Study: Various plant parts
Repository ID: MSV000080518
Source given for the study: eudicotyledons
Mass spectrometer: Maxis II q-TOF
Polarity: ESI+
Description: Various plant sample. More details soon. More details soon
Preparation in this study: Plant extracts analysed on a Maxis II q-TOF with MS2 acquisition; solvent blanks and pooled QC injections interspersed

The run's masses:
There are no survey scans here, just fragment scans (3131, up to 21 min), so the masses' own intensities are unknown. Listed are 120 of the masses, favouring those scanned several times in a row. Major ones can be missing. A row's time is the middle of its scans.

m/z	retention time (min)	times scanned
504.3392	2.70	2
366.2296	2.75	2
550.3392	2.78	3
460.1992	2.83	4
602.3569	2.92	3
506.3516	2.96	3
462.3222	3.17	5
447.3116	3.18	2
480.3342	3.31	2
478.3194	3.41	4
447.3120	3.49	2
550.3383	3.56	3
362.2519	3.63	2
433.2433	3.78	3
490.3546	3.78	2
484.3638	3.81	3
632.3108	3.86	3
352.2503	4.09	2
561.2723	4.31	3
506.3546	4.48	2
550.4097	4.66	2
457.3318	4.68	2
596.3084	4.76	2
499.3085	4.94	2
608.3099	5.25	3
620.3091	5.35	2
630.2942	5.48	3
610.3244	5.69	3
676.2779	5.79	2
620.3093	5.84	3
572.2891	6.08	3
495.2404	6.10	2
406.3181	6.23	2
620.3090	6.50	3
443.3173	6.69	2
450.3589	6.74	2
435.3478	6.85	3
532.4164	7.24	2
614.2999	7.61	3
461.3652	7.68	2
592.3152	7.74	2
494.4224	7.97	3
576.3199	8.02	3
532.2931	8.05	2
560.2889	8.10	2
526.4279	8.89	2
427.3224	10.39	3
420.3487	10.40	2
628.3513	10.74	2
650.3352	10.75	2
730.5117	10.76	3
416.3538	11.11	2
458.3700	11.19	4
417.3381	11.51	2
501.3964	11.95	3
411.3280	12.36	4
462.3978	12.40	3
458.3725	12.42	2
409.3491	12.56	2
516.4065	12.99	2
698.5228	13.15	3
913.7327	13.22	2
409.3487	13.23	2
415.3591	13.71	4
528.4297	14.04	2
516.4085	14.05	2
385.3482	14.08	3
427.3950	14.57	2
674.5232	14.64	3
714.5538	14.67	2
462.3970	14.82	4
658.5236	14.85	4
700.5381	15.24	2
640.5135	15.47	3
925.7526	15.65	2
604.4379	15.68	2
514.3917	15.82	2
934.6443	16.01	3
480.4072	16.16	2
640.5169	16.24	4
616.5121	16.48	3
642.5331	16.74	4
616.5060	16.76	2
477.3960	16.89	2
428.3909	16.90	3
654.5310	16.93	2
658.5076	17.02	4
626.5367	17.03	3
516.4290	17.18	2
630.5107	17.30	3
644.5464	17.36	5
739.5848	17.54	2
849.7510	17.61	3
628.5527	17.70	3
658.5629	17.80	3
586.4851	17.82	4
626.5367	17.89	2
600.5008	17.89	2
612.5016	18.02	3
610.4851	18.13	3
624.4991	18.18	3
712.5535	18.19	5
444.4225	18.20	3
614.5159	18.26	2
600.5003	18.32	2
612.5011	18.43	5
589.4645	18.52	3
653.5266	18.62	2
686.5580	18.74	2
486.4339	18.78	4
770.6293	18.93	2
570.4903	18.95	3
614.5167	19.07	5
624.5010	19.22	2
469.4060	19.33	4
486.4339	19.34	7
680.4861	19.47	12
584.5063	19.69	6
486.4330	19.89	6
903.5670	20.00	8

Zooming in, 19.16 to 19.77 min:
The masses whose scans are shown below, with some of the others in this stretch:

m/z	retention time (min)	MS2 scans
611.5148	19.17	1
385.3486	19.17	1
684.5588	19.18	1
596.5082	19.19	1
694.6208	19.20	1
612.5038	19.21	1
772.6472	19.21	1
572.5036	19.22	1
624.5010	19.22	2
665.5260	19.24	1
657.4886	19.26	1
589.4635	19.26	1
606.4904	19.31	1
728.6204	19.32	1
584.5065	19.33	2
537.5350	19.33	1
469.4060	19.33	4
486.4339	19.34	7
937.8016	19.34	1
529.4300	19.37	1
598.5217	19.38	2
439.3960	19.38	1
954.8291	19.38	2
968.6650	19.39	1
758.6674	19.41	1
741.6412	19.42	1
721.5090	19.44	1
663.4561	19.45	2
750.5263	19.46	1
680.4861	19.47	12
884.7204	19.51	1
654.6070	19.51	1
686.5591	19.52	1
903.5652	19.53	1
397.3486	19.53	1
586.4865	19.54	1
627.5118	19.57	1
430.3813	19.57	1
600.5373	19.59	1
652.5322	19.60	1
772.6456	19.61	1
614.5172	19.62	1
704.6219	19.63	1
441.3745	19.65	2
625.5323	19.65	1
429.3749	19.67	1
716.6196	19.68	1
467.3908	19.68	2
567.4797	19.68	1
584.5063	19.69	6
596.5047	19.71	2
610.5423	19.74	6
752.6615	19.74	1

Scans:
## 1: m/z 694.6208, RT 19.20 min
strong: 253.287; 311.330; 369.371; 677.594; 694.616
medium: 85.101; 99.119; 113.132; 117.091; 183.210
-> C39H84NO8+; most likely C39H80O8 as [M+NH4]+. No structure assigned.
Peak assignments:
m/z 85.101 C6H13+
m/z 113.132 C8H17+
m/z 117.091 C6H13O2+
m/z 183.210 C13H27+
m/z 311.330 C21H43O+
m/z 369.371 C24H49O2+
m/z 677.594 C39H81O8+ loss of NH3
m/z 694.616 precursor
Ranked candidates for C39H80O8 [M+NH4]+:
CCCCCCCCCCCCCCCCCCOC(C)COC(C)COC(C)COC(C)COC(C)COC(C)COC(C)CO: 0.08
CCCCCCCCCCCCCCCCCCOCC(C)OCC(C)OCC(C)OCC(C)OCC(C)OCC(C)OCC(C)O (in silico): 0.07
not listed: 0.85

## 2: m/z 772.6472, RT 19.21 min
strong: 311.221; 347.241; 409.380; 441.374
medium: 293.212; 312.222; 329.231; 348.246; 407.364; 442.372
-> Tentative composition C48H86NO6+.
Peak assignments:
m/z 293.212 C18H29O3+
m/z 311.221 C18H31O4+
m/z 329.231 C18H33O5+
m/z 347.241 C18H35O6+
m/z 441.374 C30H49O2+

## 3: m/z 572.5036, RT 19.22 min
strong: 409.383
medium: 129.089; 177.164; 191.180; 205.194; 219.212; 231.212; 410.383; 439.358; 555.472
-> Neutral losses: NH3 to 555.472.

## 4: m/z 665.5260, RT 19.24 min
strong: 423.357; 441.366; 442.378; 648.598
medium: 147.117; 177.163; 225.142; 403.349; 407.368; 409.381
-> Tentative composition C42H69N2O4+. This ion alone may not settle the call.
Peak assignments:
m/z 147.117 C11H15+
m/z 177.163 C13H21+
m/z 407.368 C30H47+
m/z 423.357 C25H47N2O3+
m/z 441.366 C25H49N2O4+

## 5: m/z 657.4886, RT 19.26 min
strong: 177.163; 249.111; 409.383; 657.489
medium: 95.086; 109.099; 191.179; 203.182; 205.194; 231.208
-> Tentative composition C44H65O4+.
Peak assignments:
m/z 95.086 C7H11+
m/z 177.163 C13H21+
m/z 205.194 C15H25+
m/z 249.111 C14H17O4+
m/z 409.383 C30H49+
m/z 657.489 precursor

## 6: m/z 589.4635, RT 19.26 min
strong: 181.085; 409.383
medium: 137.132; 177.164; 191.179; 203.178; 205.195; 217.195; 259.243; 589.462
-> C38H62NaO3+; most likely C38H62O3 as [M+Na]+. No structure assigned. This ion alone may not settle the call.
Peak assignments:
m/z 137.132 C10H17+
m/z 177.164 C13H21+
m/z 181.085 C8H14NaO3+
m/z 205.195 C15H25+
m/z 217.195 C16H25+
m/z 259.243 C19H31+
m/z 409.383 C30H49+
m/z 589.462 precursor

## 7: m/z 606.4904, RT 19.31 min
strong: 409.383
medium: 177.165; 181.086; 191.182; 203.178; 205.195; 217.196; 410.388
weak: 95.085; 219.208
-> C40H64NO3+; most likely C40H60O3 as [M+NH4]+. No structure assigned.
Peak assignments:
m/z 95.085 C7H11+
m/z 177.165 C13H21+
m/z 181.086 C10H13O3+
m/z 205.195 C15H25+
m/z 409.383 C30H49+

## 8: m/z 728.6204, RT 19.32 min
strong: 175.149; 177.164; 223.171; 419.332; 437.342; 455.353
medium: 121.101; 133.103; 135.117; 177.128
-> Tentative composition C46H82NO5+.
Peak assignments:
m/z 177.128 C12H17O+
m/z 177.164 C13H21+
m/z 455.353 C30H47O3+

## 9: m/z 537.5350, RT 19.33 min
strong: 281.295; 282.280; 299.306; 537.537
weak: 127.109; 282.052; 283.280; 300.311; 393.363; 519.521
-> [M+H]+ of C34H68N2O2; a weak lead is N-[2-(hexadecanoylamino)ethyl]hexadecanamide, CCCCCCCCCCCCCCCC(=O)NCCNC(=O)CCCCCCCCCCCCCCC or something close to it. Class: Fatty Acyls.
Peak assignments:
m/z 281.295 C18H37N2+
m/z 282.280 C18H36NO+
m/z 299.306 C18H39N2O+
m/z 537.537 precursor

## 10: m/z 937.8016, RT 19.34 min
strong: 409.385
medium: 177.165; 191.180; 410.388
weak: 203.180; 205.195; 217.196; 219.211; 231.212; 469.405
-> Tentative composition C64H105O4+.
Peak assignments:
m/z 177.165 C13H21+
m/z 205.195 C15H25+
m/z 219.211 C16H27+
m/z 231.212 C17H27+
m/z 409.385 C30H49+
Ranked candidates for C32H52O2 [2M+H]+:
CC(=O)OC1CCC2(C)C(CCC3(C)C2CC=C2C4C(C)C(C)CCC4(C)CCC23C)C1(C)C: 0.09
beta-amyrin acetate, CC(=O)OC1CCC2(C)C(CCC3(C)C2CC=C2C4CC(C)(C)CCC4(C)CCC23C)C1(C)C: 0.06
not listed: 0.85

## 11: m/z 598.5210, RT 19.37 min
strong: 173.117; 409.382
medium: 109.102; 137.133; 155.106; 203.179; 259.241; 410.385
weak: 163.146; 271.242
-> C39H68NO3+; most likely C39H64O3 as [M+NH4]+. No structure assigned.
Peak assignments:
m/z 109.102 C8H13+
m/z 137.133 C10H17+
m/z 155.106 C9H15O2+
m/z 173.117 C9H17O3+
m/z 259.241 C19H31+
m/z 271.242 C20H31+
m/z 409.382 C30H49+

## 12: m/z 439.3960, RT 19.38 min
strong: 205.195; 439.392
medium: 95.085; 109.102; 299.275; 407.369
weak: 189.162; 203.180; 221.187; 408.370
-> Composition C31H51O+; not identified further.
Peak assignments:
m/z 95.085 C7H11+
m/z 205.195 C15H25+
m/z 299.275 C22H35+
m/z 407.369 C30H47+ loss of CH4O
m/z 439.392 precursor

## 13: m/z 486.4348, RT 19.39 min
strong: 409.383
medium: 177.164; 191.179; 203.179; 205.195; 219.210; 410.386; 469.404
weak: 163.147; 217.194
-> C32H56NO2+; most likely C32H52O2 as [M+NH4]+. No structure assigned.
Peak assignments:
m/z 177.164 C13H21+
m/z 205.195 C15H25+
m/z 219.210 C16H27+
m/z 409.383 C30H49+ loss of C2H7NO2
m/z 469.404 C32H53O2+ loss of NH3
Ranked candidates for C32H52O2 [M+NH4]+:
lupeol acetate, C=C(C)C1CCC2(C)CCC3(C)C(CCC4C5(C)CCC(OC(C)=O)C(C)(C)C5CCC43C)C12: 0.19
taraxasterol acetate, C=C1CCC2(C)CCC3(C)C(CCC4C5(C)CCC(OC(C)=O)C(C)(C)C5CCC43C)C2C1C: 0.12
Germanicol acetate, CC(=O)OC1CCC2(C)C(CCC3(C)C2CCC2C4=CC(C)(C)CCC4(C)CCC23C)C1(C)C: 0.09
not listed: 0.60

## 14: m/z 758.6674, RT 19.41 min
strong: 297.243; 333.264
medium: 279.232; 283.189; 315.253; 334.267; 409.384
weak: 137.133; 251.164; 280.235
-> Tentative formulas, best first: C48H88NO5+ 0.77. If right, neutral C48H84O5, [M+NH4]+. Assuming C48H88NO5+: assigned ions: 409.384 C30H49+, 333.264 C18H37O5+, 315.253 C18H35O4+, 297.243 C18H33O3+, 283.189 C16H27O4+, 279.232 C18H31O2+, 251.164 C15H23O3+, 137.133 C10H17+.

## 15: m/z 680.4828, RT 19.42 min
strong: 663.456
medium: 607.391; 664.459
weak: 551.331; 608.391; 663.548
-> [M+NH4]+ of C42H63O4P, probably Tris(2,4-di-tert-butylphenyl)phosphate, CC(C)(C)c1ccc(OP(=O)(Oc2ccc(C(C)(C)C)cc2C(C)(C)C)Oc2ccc(C(C)(C)C)cc2C(C)(C)C)c(C(C)(C)C)c1. Class: Organic phosphoric acids and derivatives. This scan alone may not settle the call.
Peak assignments:
m/z 551.331 C34H48O4P+
m/z 607.391 C38H56O4P+ loss of C4H11N
m/z 663.456 C42H64O4P+ loss of NH3
Ranked candidates for C42H63O4P [M+NH4]+:
Tris(2,4-di-tert-butylphenyl)phosphate, CC(C)(C)c1ccc(OP(=O)(Oc2ccc(C(C)(C)C)cc2C(C)(C)C)Oc2ccc(C(C)(C)C)cc2C(C)(C)C)c(C(C)(C)C)c1: 0.73
not listed: 0.27

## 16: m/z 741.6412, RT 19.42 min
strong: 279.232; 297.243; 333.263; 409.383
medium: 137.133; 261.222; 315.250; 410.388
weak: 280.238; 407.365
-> Tentative composition C48H85O5+.
Peak assignments:
m/z 137.133 C10H17+
m/z 261.222 C18H29O+
m/z 279.232 C18H31O2+
m/z 297.243 C18H33O3+
m/z 333.263 C18H37O5+
m/z 407.365 C30H47+
m/z 409.383 C30H49+

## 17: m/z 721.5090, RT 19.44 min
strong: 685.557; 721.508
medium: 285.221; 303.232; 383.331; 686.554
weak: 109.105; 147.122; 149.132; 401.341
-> Tentative composition C44H70N2O4P+. This ion alone may not settle the call.

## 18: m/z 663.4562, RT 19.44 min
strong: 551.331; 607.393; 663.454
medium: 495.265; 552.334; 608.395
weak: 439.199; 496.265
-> Comes out with scan 15, and together they fit one molecule, C42H63O4P, as [M+NH4]+ there and [M+H]+ here. Neutral formula C42H63O4P ([M+H]+); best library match Tris(2,4-di-tert-butylphenyl)phosphate, SMILES CC(C)(C)c1ccc(OP(=O)(Oc2ccc(C(C)(C)C)cc2C(C)(C)C)Oc2ccc(C(C)(C)C)cc2C(C)(C)C)c(C(C)(C)C)c1.
Peak assignments:
m/z 495.265 C30H40O4P+
m/z 551.331 C34H48O4P+
m/z 607.393 C38H56O4P+ loss of C4H8
m/z 663.454 precursor

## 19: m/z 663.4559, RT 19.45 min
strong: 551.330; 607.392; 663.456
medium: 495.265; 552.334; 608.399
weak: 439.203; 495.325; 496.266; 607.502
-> Appears at about the same time as scan 15, and the two masses fit one molecule, C42H63O4P, as [M+NH4]+ there and [M+H]+ here. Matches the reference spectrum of Tris(2,4-di-tert-butylphenyl)phosphate. Formula C42H63O4P, ion [M+H]+, structure C(C)(C)(C)c1cc(C(C)(C)C)ccc1OP(=O)(Oc1ccc(C(C)(C)C)cc1C(C)(C)C)Oc1ccc(C(C)(C)C)cc1C(C)(C)C.
Peak assignments:
m/z 439.203 C26H32O4P+
m/z 495.265 C30H40O4P+
m/z 551.330 C34H48O4P+
m/z 607.392 C38H56O4P+ loss of C4H8
m/z 608.399 C38H57O4P+•
m/z 663.456 precursor

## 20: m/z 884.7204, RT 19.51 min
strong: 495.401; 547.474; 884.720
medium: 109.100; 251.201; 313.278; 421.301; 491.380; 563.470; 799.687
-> Low-mass fragments fit 109.100 C8H13+.

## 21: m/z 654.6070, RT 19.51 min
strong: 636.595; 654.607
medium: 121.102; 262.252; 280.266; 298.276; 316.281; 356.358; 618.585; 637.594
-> C40H80NO5+; most likely C40H79NO5 as [M+H]+. No structure assigned. This scan alone may not settle the call.
Peak assignments:
m/z 262.252 C18H32N+
m/z 618.585 C40H76NO3+ loss of 2 H2O
m/z 636.595 C40H78NO4+ loss of H2O
m/z 654.607 precursor

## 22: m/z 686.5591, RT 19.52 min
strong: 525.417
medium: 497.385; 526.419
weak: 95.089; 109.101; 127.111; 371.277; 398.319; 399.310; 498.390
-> Tentative composition C39H76NO8+.
Peak assignments:
m/z 127.111 C8H15O+
m/z 399.310 C23H43O5+
m/z 497.385 C29H53O6+
m/z 525.417 C31H57O6+

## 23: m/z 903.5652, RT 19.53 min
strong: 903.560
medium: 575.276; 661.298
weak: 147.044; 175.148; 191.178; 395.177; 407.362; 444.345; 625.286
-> No confident match or formula.

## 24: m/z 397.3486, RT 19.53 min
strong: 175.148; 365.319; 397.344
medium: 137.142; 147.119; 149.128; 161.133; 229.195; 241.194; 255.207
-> Composition C28H45O+; not identified further.

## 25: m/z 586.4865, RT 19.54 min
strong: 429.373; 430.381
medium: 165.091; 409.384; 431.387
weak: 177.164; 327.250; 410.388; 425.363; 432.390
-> Tentative formulas, best first: C37H64NO4+ 0.69. Assuming C37H64NO4+: fragments: 429.373 C29H49O2+, 425.363 C26H49O4+, 409.384 C30H49+, 165.091 C10H13O2+.

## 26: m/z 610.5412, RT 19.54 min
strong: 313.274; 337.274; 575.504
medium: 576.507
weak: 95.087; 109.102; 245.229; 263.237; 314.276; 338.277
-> Lipid: DG 16:0_18:2 (C37H68O5, [M+NH4]+).
Peak assignments:
m/z 109.102 C8H13+
m/z 263.237 C18H31O+
m/z 313.274 C19H37O3+
m/z 337.274 C21H37O3+
m/z 575.504 C37H67O4+ loss of H2O + NH3

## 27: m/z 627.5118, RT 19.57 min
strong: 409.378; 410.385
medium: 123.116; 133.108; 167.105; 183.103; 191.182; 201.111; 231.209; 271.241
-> Unassigned.

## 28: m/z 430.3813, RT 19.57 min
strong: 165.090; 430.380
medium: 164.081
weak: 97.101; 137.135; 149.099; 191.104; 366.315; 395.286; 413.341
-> Low-mass fragments fit 97.101 C7H13+. Tentative formulas, best first: C27H48N3O+ 0.11.

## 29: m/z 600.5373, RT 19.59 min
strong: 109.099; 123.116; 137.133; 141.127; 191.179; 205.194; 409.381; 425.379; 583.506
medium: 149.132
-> Tentative composition C39H70NO3+.
Peak assignments:
m/z 137.133 C10H17+
m/z 141.127 C9H17O+
m/z 409.381 C30H49+
m/z 425.379 C30H49O+
m/z 583.506 C39H67O3+ loss of NH3

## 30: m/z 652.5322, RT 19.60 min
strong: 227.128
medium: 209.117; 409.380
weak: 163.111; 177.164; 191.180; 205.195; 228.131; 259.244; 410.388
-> C42H70NO4+; most likely C42H66O4 as [M+NH4]+. No structure assigned. This scan alone may not settle the call.
Peak assignments:
m/z 163.111 C11H15O+
m/z 177.164 C13H21+
m/z 205.195 C15H25+
m/z 209.117 C12H17O3+
m/z 227.128 C12H19O4+

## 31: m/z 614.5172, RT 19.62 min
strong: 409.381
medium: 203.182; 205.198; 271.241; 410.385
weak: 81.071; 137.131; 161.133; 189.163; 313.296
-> C39H68NO4+; most likely C39H64O4 as [M+NH4]+. No structure assigned. Class: Prenol lipids.
Peak assignments:
m/z 81.071 C6H9+
m/z 271.241 C20H31+
m/z 409.381 C30H49+

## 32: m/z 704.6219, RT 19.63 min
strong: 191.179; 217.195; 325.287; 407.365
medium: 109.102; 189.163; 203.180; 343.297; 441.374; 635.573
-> C44H82NO5+; most likely C44H78O5 as [M+NH4]+. No structure assigned.
Peak assignments:
m/z 109.102 C8H13+
m/z 217.195 C16H25+

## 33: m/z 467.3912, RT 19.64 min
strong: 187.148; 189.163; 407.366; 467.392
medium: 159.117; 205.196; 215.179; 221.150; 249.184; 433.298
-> Composition C32H51O2+; not identified further.
Peak assignments:
m/z 159.117 C12H15+
m/z 187.148 C14H19+
m/z 205.196 C15H25+
m/z 215.179 C16H23+
m/z 249.184 C16H25O2+
m/z 407.366 C30H47+ loss of C2H4O2
m/z 467.392 precursor

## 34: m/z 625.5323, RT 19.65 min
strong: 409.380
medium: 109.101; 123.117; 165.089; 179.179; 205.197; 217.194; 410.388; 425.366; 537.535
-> Tentative composition C40H69N2O3+. This ion alone may not settle the call.
Peak assignments:
m/z 109.101 C8H13+
m/z 179.179 C13H23+
m/z 217.194 C16H25+
m/z 425.366 C29H47NO+•

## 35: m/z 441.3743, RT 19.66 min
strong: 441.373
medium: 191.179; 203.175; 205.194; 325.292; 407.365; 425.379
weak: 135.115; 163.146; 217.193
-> Composition C30H49O2+; not identified further.

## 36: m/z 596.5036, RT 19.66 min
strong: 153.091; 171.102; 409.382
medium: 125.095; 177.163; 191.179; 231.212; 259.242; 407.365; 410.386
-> C39H66NO3+; most likely C39H62O3 as [M+NH4]+. No structure assigned.
Peak assignments:
m/z 125.095 C8H13O+
m/z 153.091 C9H13O2+
m/z 171.102 C9H15O3+
m/z 259.242 C19H31+
m/z 407.365 C30H47+
m/z 409.382 C30H49+

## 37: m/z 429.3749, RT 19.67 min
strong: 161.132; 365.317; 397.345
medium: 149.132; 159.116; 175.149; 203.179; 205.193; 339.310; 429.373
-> Tentative composition C29H49O2+.
Peak assignments:
m/z 159.116 C12H15+
m/z 397.345 C28H45O+ loss of CH4O
m/z 429.373 precursor

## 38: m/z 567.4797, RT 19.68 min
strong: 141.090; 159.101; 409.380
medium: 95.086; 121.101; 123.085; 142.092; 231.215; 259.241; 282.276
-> Tentative composition C38H63O3+. This ion alone may not settle the call.
Peak assignments:
m/z 95.086 C7H11+
m/z 141.090 C8H13O2+
m/z 159.101 C8H15O3+
m/z 259.241 C19H31+

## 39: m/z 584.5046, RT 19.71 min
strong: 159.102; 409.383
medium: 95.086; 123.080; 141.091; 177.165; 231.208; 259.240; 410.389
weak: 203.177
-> C38H66NO3+; most likely C38H62O3 as [M+NH4]+. No structure assigned.
Peak assignments:
m/z 95.086 C7H11+
m/z 123.080 C8H11O+
m/z 141.091 C8H13O2+
m/z 159.102 C8H15O3+
m/z 259.240 C19H31+
m/z 409.383 C30H49+

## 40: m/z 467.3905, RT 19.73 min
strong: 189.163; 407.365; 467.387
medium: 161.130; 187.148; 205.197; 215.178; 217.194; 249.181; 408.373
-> Composition C32H51O2+; not identified further.
Peak assignments:
m/z 187.148 C14H19+
m/z 215.178 C16H23+
m/z 217.194 C16H25+
m/z 407.365 C30H47+ loss of C2H4O2
m/z 408.373 C30H48+•
m/z 467.387 precursor

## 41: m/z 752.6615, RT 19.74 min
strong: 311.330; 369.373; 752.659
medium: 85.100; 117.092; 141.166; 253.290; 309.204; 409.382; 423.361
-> C42H90NO9+; most likely C42H86O9 as [M+NH4]+. No structure assigned.
Peak assignments:
m/z 85.100 C6H13+
m/z 117.092 C6H13O2+
m/z 253.290 C18H37+
m/z 309.204 C18H29O4+
m/z 311.330 C21H43O+
m/z 369.373 C24H49O2+
m/z 409.382 C30H49+
m/z 752.659 precursor

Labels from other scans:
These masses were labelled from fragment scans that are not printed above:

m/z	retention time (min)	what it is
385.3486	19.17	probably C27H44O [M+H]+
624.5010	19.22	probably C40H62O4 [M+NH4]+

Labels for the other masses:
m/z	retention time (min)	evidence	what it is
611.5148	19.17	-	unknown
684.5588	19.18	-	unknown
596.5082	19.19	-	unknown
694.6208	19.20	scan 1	probably C39H80O8 [M+NH4]+
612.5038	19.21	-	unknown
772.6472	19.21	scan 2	tentatively C48H86NO6+
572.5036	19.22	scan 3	unknown
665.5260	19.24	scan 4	tentatively C42H69N2O4+
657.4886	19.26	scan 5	tentatively C44H65O4+
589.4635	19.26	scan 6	probably C38H62O3 [M+Na]+
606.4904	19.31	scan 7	probably C40H60O3 [M+NH4]+
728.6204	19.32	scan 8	tentatively C46H82NO5+
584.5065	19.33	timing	probably [M+NH4]+ of the molecule that gives 589.4635 (C38H62O3)
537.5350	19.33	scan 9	tentatively N-[2-(hexadecanoylamino)ethyl]hexadecanamide or an isomer, C34H68N2O2 [M+H]+, usually a lab contaminant
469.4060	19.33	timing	probably [M+H]+ of the molecule that gives 486.4339 (C32H52O2)
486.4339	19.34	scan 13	probably C32H52O2 [M+NH4]+
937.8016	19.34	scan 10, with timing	probably [2M+H]+ of the molecule that gives 486.4339 (C32H52O2)
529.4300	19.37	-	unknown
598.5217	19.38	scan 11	probably C39H64O3 [M+NH4]+
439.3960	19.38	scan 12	C31H51O+
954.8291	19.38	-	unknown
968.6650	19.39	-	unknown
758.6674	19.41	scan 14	unknown
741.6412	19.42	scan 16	tentatively C48H85O5+
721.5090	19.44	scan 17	tentatively C44H70N2O4P+
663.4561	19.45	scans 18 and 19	putatively Tris(2,4-di-tert-butylphenyl)phosphate, C42H63O4P [M+H]+, usually a lab contaminant
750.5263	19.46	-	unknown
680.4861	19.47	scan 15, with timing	probably [M+NH4]+ of the molecule that gives 663.4561 (putatively Tris(2,4-di-tert-butylphenyl)phosphate), usually a lab contaminant
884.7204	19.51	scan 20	unknown
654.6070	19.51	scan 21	probably C40H79NO5 [M+H]+
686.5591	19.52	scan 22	tentatively C39H76NO8+
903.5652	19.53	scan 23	unknown
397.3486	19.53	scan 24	probably C28H45O+
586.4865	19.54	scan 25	unknown
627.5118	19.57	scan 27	unknown
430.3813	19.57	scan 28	unknown
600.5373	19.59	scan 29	tentatively C39H70NO3+
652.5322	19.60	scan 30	probably C42H66O4 [M+NH4]+
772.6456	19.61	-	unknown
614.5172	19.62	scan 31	probably C39H64O4 [M+NH4]+
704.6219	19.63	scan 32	probably C44H78O5 [M+NH4]+
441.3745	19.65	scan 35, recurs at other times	probably C30H49O2+ (perhaps background, or a peak's tail)
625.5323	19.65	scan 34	tentatively C40H69N2O3+
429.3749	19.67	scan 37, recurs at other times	tentatively C29H49O2+ (perhaps background, or a peak's tail)
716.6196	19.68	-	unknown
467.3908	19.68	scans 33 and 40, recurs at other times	C32H51O2+ (perhaps background, or a peak's tail)
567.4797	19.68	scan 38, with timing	probably [M+H]+ of the molecule that gives 584.5063 (C38H62O3)
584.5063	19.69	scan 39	probably C38H62O3 [M+NH4]+
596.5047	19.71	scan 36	probably C39H62O3 [M+NH4]+
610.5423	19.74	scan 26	DG 16:0_18:2, C37H68O5 [M+NH4]+
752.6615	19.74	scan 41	probably C42H86O9 [M+NH4]+

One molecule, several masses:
- At 19.26 min, 2 masses probably come from one molecule, C38H62O3: 589.4635 [M+Na]+ and 584.5065 [M+NH4]+.
- At 19.34 min, 3 masses probably come from one molecule, C32H52O2: 486.4339 [M+NH4]+, 469.4060 [M+H]+ and 937.8016 [2M+H]+.
- At 19.45 min, 2 masses probably come from one molecule, putatively Tris(2,4-di-tert-butylphenyl)phosphate (C42H63O4P), usually a lab contaminant: 663.4561 [M+H]+ and 680.4861 [M+NH4]+.
- At 19.69 min, 2 masses probably come from one molecule, C38H62O3: 584.5063 [M+NH4]+ and 567.4797 [M+H]+.